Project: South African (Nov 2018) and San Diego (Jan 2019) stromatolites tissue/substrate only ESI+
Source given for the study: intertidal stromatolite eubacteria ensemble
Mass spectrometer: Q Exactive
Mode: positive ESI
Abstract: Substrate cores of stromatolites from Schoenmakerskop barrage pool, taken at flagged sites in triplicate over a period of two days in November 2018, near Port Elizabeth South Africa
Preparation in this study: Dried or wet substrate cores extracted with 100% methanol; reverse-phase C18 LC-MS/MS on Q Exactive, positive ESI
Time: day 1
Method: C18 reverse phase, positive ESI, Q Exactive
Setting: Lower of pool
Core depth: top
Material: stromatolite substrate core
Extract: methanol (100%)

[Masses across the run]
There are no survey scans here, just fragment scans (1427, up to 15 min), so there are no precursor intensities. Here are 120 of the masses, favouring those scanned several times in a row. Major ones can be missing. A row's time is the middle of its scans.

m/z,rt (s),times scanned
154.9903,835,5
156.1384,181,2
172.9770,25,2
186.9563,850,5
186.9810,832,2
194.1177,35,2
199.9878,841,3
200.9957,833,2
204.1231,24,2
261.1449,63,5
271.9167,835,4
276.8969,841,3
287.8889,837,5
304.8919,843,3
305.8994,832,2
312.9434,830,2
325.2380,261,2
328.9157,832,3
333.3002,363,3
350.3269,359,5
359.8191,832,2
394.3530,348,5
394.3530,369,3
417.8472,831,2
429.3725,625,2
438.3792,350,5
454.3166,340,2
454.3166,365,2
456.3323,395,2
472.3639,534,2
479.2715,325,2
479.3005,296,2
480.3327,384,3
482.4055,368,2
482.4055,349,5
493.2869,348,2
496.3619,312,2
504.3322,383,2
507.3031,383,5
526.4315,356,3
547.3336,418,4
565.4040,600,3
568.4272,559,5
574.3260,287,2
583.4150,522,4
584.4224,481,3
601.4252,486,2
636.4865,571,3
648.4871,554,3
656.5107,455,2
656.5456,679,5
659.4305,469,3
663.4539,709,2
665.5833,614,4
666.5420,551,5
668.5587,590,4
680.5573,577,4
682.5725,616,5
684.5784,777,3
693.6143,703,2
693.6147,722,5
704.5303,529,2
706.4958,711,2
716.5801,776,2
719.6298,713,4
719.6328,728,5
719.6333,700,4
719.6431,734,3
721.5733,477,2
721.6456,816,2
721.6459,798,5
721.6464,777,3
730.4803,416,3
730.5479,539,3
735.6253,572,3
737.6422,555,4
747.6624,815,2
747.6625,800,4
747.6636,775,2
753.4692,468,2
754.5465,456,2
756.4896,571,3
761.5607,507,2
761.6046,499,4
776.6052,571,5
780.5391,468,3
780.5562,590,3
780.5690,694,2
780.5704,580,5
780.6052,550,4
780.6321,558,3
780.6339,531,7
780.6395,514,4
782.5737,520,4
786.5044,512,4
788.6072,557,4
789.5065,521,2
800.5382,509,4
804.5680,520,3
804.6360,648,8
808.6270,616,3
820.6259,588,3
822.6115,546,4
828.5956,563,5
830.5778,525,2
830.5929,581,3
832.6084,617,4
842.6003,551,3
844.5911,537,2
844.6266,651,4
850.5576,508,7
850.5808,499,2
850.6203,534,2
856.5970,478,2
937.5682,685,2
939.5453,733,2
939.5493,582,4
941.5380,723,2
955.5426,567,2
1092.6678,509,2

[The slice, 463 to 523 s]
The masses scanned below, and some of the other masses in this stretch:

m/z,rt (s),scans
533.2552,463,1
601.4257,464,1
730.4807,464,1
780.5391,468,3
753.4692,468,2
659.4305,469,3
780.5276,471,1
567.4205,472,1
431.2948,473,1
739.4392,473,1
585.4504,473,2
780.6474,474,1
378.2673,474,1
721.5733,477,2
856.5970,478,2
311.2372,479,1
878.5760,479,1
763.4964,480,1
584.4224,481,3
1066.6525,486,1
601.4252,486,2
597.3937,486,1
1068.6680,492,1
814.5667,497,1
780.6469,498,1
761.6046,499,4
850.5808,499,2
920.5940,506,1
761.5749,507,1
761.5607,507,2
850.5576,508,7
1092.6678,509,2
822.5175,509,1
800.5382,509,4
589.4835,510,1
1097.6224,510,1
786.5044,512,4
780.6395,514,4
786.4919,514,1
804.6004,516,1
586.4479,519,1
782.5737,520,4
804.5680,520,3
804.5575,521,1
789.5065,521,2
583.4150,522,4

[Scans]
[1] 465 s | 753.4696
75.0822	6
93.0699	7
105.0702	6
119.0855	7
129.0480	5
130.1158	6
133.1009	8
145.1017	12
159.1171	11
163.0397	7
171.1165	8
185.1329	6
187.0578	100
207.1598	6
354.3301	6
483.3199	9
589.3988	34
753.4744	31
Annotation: Ion formula probably C46H66NaO7+. Estimated probability 0.72.
Fragment ions:
- 753.4744 C46H66NaO7+ precursor
- 589.3988 C40H54NaO2+ (loss of C6H12O5)
- 207.1598 C10H23O4+
- 187.0578 C6H12NaO5+
- 185.1329 C14H17+
- 171.1165 C13H15+
- 163.0397 C9H7O3+
- 159.1171 C12H15+
- 145.1017 C11H13+
- 133.1009 C10H13+
- 119.0855 C9H11+
- 105.0702 C8H9+
- 93.0699 C7H9+
Possible structures for C46H66O7 [M+Na]+ (probability):
- 0.15 Myxoxanthophyll, CC(C=CC=C(C)C=CC=C(C)C=CC(OC1OC(C)C(O)C(O)C1O)C(C)(C)O)=CC=CC=C(C)C=CC=C(C)C=CC1=C(C)CC(O)CC1(C)C
- 0.85 something else

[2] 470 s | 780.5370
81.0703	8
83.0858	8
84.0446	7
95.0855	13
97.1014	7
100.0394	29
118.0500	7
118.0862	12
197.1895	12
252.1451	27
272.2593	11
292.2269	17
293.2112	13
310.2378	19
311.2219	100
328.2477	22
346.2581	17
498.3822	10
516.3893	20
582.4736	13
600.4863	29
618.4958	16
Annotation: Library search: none. No formula scored well. Low-mass fragments fit 118.0862 C5H12NO2+, 118.0500 C4H8NO3+, 100.0394 C4H6NO2+, 97.1014 C7H13+, 95.0855 C7H11+, 84.0446 C4H6NO+, 83.0858 C6H11+, 81.0703 C6H9+.

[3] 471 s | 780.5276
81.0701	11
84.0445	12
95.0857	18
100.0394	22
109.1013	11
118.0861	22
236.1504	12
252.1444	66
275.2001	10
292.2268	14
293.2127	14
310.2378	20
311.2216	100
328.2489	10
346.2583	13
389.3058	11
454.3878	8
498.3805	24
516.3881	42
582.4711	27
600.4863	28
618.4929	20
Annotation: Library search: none. No formula scored well. Low-mass fragments fit 118.0861 C5H12NO2+, 109.1013 C8H13+, 100.0394 C4H6NO2+, 95.0857 C7H11+, 84.0445 C4H6NO+, 81.0701 C6H9+.

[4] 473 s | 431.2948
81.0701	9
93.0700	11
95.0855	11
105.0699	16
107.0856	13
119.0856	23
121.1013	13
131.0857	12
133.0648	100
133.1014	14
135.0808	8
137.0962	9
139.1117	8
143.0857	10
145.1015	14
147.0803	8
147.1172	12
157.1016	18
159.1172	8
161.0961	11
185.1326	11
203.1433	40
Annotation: Ion C30H39O2+, likely [M+H]+ of C30H38O2; structure open. Estimated probability 0.79.
Fragment ions:
- 203.1433 C14H19O+
- 185.1326 C14H17+
- 161.0961 C11H13O+
- 159.1172 C12H15+
- 157.1016 C12H13+
- 147.1172 C11H15+
- 147.0803 C10H11O+
- 145.1015 C11H13+
- 143.0857 C11H11+
- 139.1117 C9H15O+
- 137.0962 C9H13O+
- 135.0808 C9H11O+
- 133.1014 C10H13+
- 133.0648 C9H9O+
- 131.0857 C10H11+
- 121.1013 C9H13+
- 119.0856 C9H11+
- 107.0856 C8H11+
- 105.0699 C8H9+
- 95.0855 C7H11+
- 93.0700 C7H9+
- 81.0701 C6H9+
Possible structures for C30H38O2 [M+H]+ (probability):
- 0.14 CC(C=O)=CC=CC(C)=CC=CC=C(C)C=CC=C(C)C=CC1=C(C)C(=O)CCC1(C)C (in silico)
- 0.86 something else

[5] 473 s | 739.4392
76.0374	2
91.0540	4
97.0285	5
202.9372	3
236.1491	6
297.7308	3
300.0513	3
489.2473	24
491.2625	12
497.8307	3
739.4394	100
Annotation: Ion formula probably C41H64NaO10+. Estimated probability 0.74.
Fragment ions:
- 739.4394 C41H64NaO10+ precursor
- 97.0285 C5H5O2+
- 91.0540 C7H7+

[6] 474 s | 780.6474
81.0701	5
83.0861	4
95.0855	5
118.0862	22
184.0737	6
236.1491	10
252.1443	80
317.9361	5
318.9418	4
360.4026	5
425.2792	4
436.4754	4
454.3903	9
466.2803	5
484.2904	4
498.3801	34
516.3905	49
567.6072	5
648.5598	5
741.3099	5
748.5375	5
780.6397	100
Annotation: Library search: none. No formula scored well. Low-mass fragments fit 118.0862 C5H12NO2+, 95.0855 C7H11+, 83.0861 C6H11+, 81.0701 C6H9+.

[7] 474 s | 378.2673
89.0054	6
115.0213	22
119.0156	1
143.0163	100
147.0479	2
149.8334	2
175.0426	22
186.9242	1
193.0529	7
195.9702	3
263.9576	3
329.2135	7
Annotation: [M+NH4]+ of C19H36O4S; probably methyl 3-(3-dodecoxy-3-oxopropyl)sulfanylpropanoate, CCCCCCCCCCCCOC(=O)CCSCCC(=O)OC or a near isomer. Estimated probability 0.72. Likely class: Carboxylic acids and derivatives.
Fragment ions:
- 329.2135 C18H33O3S+
- 193.0529 C7H13O4S+ (loss of C12H27N)
- 175.0426 C7H11O3S+
- 143.0163 C6H7O2S+
- 115.0213 C5H7OS+
- 89.0054 C3H5OS+

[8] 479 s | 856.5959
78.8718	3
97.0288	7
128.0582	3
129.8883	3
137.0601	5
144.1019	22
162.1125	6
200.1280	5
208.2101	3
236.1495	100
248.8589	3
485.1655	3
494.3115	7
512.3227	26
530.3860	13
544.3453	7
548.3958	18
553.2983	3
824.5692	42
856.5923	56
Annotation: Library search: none. No formula scored well. Losses from the precursor: CH4O to 824.5692. Low-mass fragments fit 162.1125 C7H16NO3+, 144.1019 C7H14NO2+, 97.0288 C5H5O2+.

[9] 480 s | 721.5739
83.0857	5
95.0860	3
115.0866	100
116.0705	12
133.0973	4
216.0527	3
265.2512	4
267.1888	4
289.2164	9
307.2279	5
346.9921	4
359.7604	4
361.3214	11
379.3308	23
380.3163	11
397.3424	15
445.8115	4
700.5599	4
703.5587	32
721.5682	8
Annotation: Ion formula probably C42H77N2O7+. Estimated probability 0.59.
Fragment ions:
- 721.5682 C42H77N2O7+ precursor
- 703.5587 C42H75N2O6+ (loss of H2O)
- 397.3424 C23H45N2O3+
- 380.3163 C23H42NO3+
- 379.3308 C23H43N2O2+
- 361.3214 C23H41N2O+
- 307.2279 C19H31O3+
- 289.2164 C19H29O2+
- 116.0705 C5H10NO2+
- 115.0866 C5H11N2O+
- 83.0857 C6H11+

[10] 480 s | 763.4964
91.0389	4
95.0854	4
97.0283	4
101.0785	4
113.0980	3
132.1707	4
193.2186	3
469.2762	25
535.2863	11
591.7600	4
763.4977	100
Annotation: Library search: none. No formula scored well. Low-mass fragments fit 95.0854 C7H11+, 91.0389 C3H7O3+.

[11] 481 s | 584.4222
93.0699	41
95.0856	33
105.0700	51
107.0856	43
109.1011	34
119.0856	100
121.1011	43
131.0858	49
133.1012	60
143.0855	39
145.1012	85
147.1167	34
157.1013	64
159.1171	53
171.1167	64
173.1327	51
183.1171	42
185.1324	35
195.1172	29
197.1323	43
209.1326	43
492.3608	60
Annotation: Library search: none. Tentative formulas, best first: C36H59NO3P+, score 0.11. Low-mass fragments fit 173.1327 C13H17+, 171.1167 C13H15+, 159.1171 C12H15+, 157.1013 C12H13+, 147.1167 C11H15+, 145.1012 C11H13+, 143.0855 C11H11+, 133.1012 C10H13+, 131.0858 C10H11+, 121.1011 C9H13+, 119.0856 C9H11+, 109.1011 C8H13+, 107.0856 C8H11+, 105.0700 C8H9+, 95.0856 C7H11+, 93.0699 C7H9+.

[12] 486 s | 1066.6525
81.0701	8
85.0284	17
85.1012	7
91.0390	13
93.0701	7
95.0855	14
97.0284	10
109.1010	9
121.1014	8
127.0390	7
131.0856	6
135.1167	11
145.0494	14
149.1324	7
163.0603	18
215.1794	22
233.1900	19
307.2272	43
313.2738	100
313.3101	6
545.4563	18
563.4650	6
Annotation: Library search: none. No formula scored well. Low-mass fragments fit 149.1324 C11H17+, 135.1167 C10H15+, 131.0856 C10H11+, 127.0390 C6H7O3+, 121.1014 C9H13+, 109.1010 C8H13+, 97.0284 C5H5O2+, 95.0855 C7H11+, 93.0701 C7H9+, 91.0390 C3H7O3+, 85.1012 C6H13+, 85.0284 C4H5O2+, 81.0701 C6H9+.

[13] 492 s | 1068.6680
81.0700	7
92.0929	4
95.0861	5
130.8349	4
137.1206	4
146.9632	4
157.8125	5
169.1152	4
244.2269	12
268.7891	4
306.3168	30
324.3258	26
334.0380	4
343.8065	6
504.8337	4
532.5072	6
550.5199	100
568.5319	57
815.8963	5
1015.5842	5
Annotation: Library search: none. No formula scored well. Low-mass fragments fit 95.0861 C7H11+, 81.0700 C6H9+.

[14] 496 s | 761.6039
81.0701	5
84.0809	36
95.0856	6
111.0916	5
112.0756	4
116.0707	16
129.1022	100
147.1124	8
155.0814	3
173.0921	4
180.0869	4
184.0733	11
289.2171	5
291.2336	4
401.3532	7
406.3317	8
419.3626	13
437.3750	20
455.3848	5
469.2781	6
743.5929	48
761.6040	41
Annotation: Ion formula probably C45H81N2O7+. Estimated probability 0.51.
Fragment ions:
- 761.6040 C45H81N2O7+ precursor
- 743.5929 C45H79N2O6+ (loss of H2O)
- 455.3848 C26H51N2O4+
- 437.3750 C26H49N2O3+
- 419.3626 C26H47N2O2+
- 406.3317 C25H44NO3+
- 401.3532 C26H45N2O+
- 289.2171 C19H29O2+
- 180.0869 C6H14NO5+
- 147.1124 C6H15N2O2+
- 129.1022 C6H13N2O+
- 116.0707 C5H10NO2+
- 112.0756 C6H10NO+
- 111.0916 C6H11N2+
- 95.0856 C7H11+
- 84.0809 C5H10N+
- 81.0701 C6H9+

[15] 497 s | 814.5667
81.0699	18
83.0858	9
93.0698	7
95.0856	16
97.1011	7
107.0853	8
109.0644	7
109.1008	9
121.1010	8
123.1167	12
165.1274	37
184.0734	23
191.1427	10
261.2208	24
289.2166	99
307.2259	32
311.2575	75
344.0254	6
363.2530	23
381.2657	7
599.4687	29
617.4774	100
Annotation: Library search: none. No formula scored well. Low-mass fragments fit 165.1274 C11H17O+, 123.1167 C9H15+, 121.1010 C9H13+, 109.1008 C8H13+, 107.0853 C8H11+, 97.1011 C7H13+, 95.0856 C7H11+, 93.0698 C7H9+, 83.0858 C6H11+, 81.0699 C6H9+.

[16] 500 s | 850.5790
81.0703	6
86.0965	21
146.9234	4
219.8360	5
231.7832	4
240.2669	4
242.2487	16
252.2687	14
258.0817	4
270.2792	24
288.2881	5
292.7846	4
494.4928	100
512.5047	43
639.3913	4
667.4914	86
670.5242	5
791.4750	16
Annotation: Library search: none. No formula scored well. Low-mass fragments fit 86.0965 C5H12N+, 81.0703 C6H9+. Commonly read as 86.0965 (leucine or isoleucine immonium), though other structures fit.

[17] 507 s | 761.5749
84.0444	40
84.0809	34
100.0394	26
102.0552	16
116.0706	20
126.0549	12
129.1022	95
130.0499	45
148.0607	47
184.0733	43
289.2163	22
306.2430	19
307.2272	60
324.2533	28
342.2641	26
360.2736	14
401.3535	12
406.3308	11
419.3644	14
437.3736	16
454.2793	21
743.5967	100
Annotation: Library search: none. No formula scored well. Low-mass fragments fit 130.0499 C5H8NO3+, 129.1022 C6H13N2O+, 116.0706 C5H10NO2+, 102.0552 C4H8NO2+, 100.0394 C4H6NO2+, 84.0809 C5H10N+, 84.0444 C4H6NO+. Commonly read as 84.0809 (lysine or pipecolate immonium), 84.0444 (glutamate or glutamine fragment), though other structures fit.

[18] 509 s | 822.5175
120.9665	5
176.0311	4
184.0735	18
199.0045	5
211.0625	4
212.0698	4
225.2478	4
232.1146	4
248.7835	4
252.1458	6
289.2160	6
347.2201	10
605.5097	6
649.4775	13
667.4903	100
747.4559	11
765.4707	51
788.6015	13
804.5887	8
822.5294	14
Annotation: Ion formula probably C49H68N5O6+. This ion alone may not settle the call.

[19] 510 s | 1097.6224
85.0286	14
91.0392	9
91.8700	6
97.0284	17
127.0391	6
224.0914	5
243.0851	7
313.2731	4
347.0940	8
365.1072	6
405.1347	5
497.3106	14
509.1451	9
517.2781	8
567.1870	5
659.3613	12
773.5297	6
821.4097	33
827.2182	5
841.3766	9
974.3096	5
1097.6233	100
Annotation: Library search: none. No formula scored well. Low-mass fragments fit 127.0391 C6H7O3+, 97.0284 C5H5O2+, 91.0392 C3H7O3+, 85.0286 C4H5O2+.

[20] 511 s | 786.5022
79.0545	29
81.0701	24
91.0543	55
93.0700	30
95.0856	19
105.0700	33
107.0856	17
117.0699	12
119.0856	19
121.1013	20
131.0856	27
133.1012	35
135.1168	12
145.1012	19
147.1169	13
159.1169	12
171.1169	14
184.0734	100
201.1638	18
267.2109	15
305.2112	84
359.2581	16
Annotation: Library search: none. No formula scored well. Low-mass fragments fit 171.1169 C13H15+, 159.1169 C12H15+, 147.1169 C11H15+, 145.1012 C11H13+, 135.1168 C10H15+, 133.1012 C10H13+, 131.0856 C10H11+, 121.1013 C9H13+, 119.0856 C9H11+, 117.0699 C9H9+, 107.0856 C8H11+, 105.0700 C8H9+, 95.0856 C7H11+, 93.0700 C7H9+, 91.0543 C7H7+, 81.0701 C6H9+, 79.0545 C6H7+. Commonly read as 91.0543 (benzyl or tropylium), though other structures fit.

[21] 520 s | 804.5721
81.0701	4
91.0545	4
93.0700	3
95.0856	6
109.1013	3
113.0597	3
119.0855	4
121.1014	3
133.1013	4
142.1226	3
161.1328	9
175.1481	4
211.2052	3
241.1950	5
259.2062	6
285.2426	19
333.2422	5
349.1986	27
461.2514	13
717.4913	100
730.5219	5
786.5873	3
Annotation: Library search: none. No formula scored well. Low-mass fragments fit 161.1328 C12H17+, 95.0856 C7H11+.

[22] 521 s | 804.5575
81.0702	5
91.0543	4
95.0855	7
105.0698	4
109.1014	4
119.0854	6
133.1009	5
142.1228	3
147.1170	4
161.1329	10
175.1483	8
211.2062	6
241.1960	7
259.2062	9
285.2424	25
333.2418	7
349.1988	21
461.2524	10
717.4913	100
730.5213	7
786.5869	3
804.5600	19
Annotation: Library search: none. No formula scored well. Low-mass fragments fit 161.1329 C12H17+, 119.0854 C9H11+, 95.0855 C7H11+, 81.0702 C6H9+.

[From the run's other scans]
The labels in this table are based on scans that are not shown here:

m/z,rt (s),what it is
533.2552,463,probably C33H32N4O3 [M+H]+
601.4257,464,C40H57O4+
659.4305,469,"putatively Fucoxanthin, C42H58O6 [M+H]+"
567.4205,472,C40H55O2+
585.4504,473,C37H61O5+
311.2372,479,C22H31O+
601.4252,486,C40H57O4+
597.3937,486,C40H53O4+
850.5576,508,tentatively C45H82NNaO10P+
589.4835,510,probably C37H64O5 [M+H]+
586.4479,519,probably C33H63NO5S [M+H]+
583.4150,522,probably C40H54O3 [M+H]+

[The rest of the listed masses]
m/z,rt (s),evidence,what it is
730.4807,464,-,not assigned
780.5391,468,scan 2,not assigned
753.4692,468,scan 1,tentatively C46H66NaO7+
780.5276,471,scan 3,not assigned
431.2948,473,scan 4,probably C30H38O2 [M+H]+
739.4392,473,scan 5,tentatively C41H64NaO10+
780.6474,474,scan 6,not assigned
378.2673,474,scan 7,"likely methyl 3-(3-dodecoxy-3-oxopropyl)sulfanylpropanoate or an isomer, C19H36O4S [M+NH4]+, usually a lab contaminant"
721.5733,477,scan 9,tentatively C42H77N2O7+
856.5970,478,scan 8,not assigned
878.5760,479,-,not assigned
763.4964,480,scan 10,not assigned
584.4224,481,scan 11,not assigned
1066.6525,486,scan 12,not assigned
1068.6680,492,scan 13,not assigned
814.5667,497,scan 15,not assigned
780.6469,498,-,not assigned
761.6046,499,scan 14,tentatively C45H81N2O7+
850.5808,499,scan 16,not assigned
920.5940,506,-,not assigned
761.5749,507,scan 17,not assigned
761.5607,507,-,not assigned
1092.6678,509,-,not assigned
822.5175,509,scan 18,tentatively C49H68N5O6+
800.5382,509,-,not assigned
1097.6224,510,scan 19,not assigned
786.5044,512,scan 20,not assigned
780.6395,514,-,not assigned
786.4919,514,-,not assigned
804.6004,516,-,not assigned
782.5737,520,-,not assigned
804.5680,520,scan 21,not assigned
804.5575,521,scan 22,not assigned
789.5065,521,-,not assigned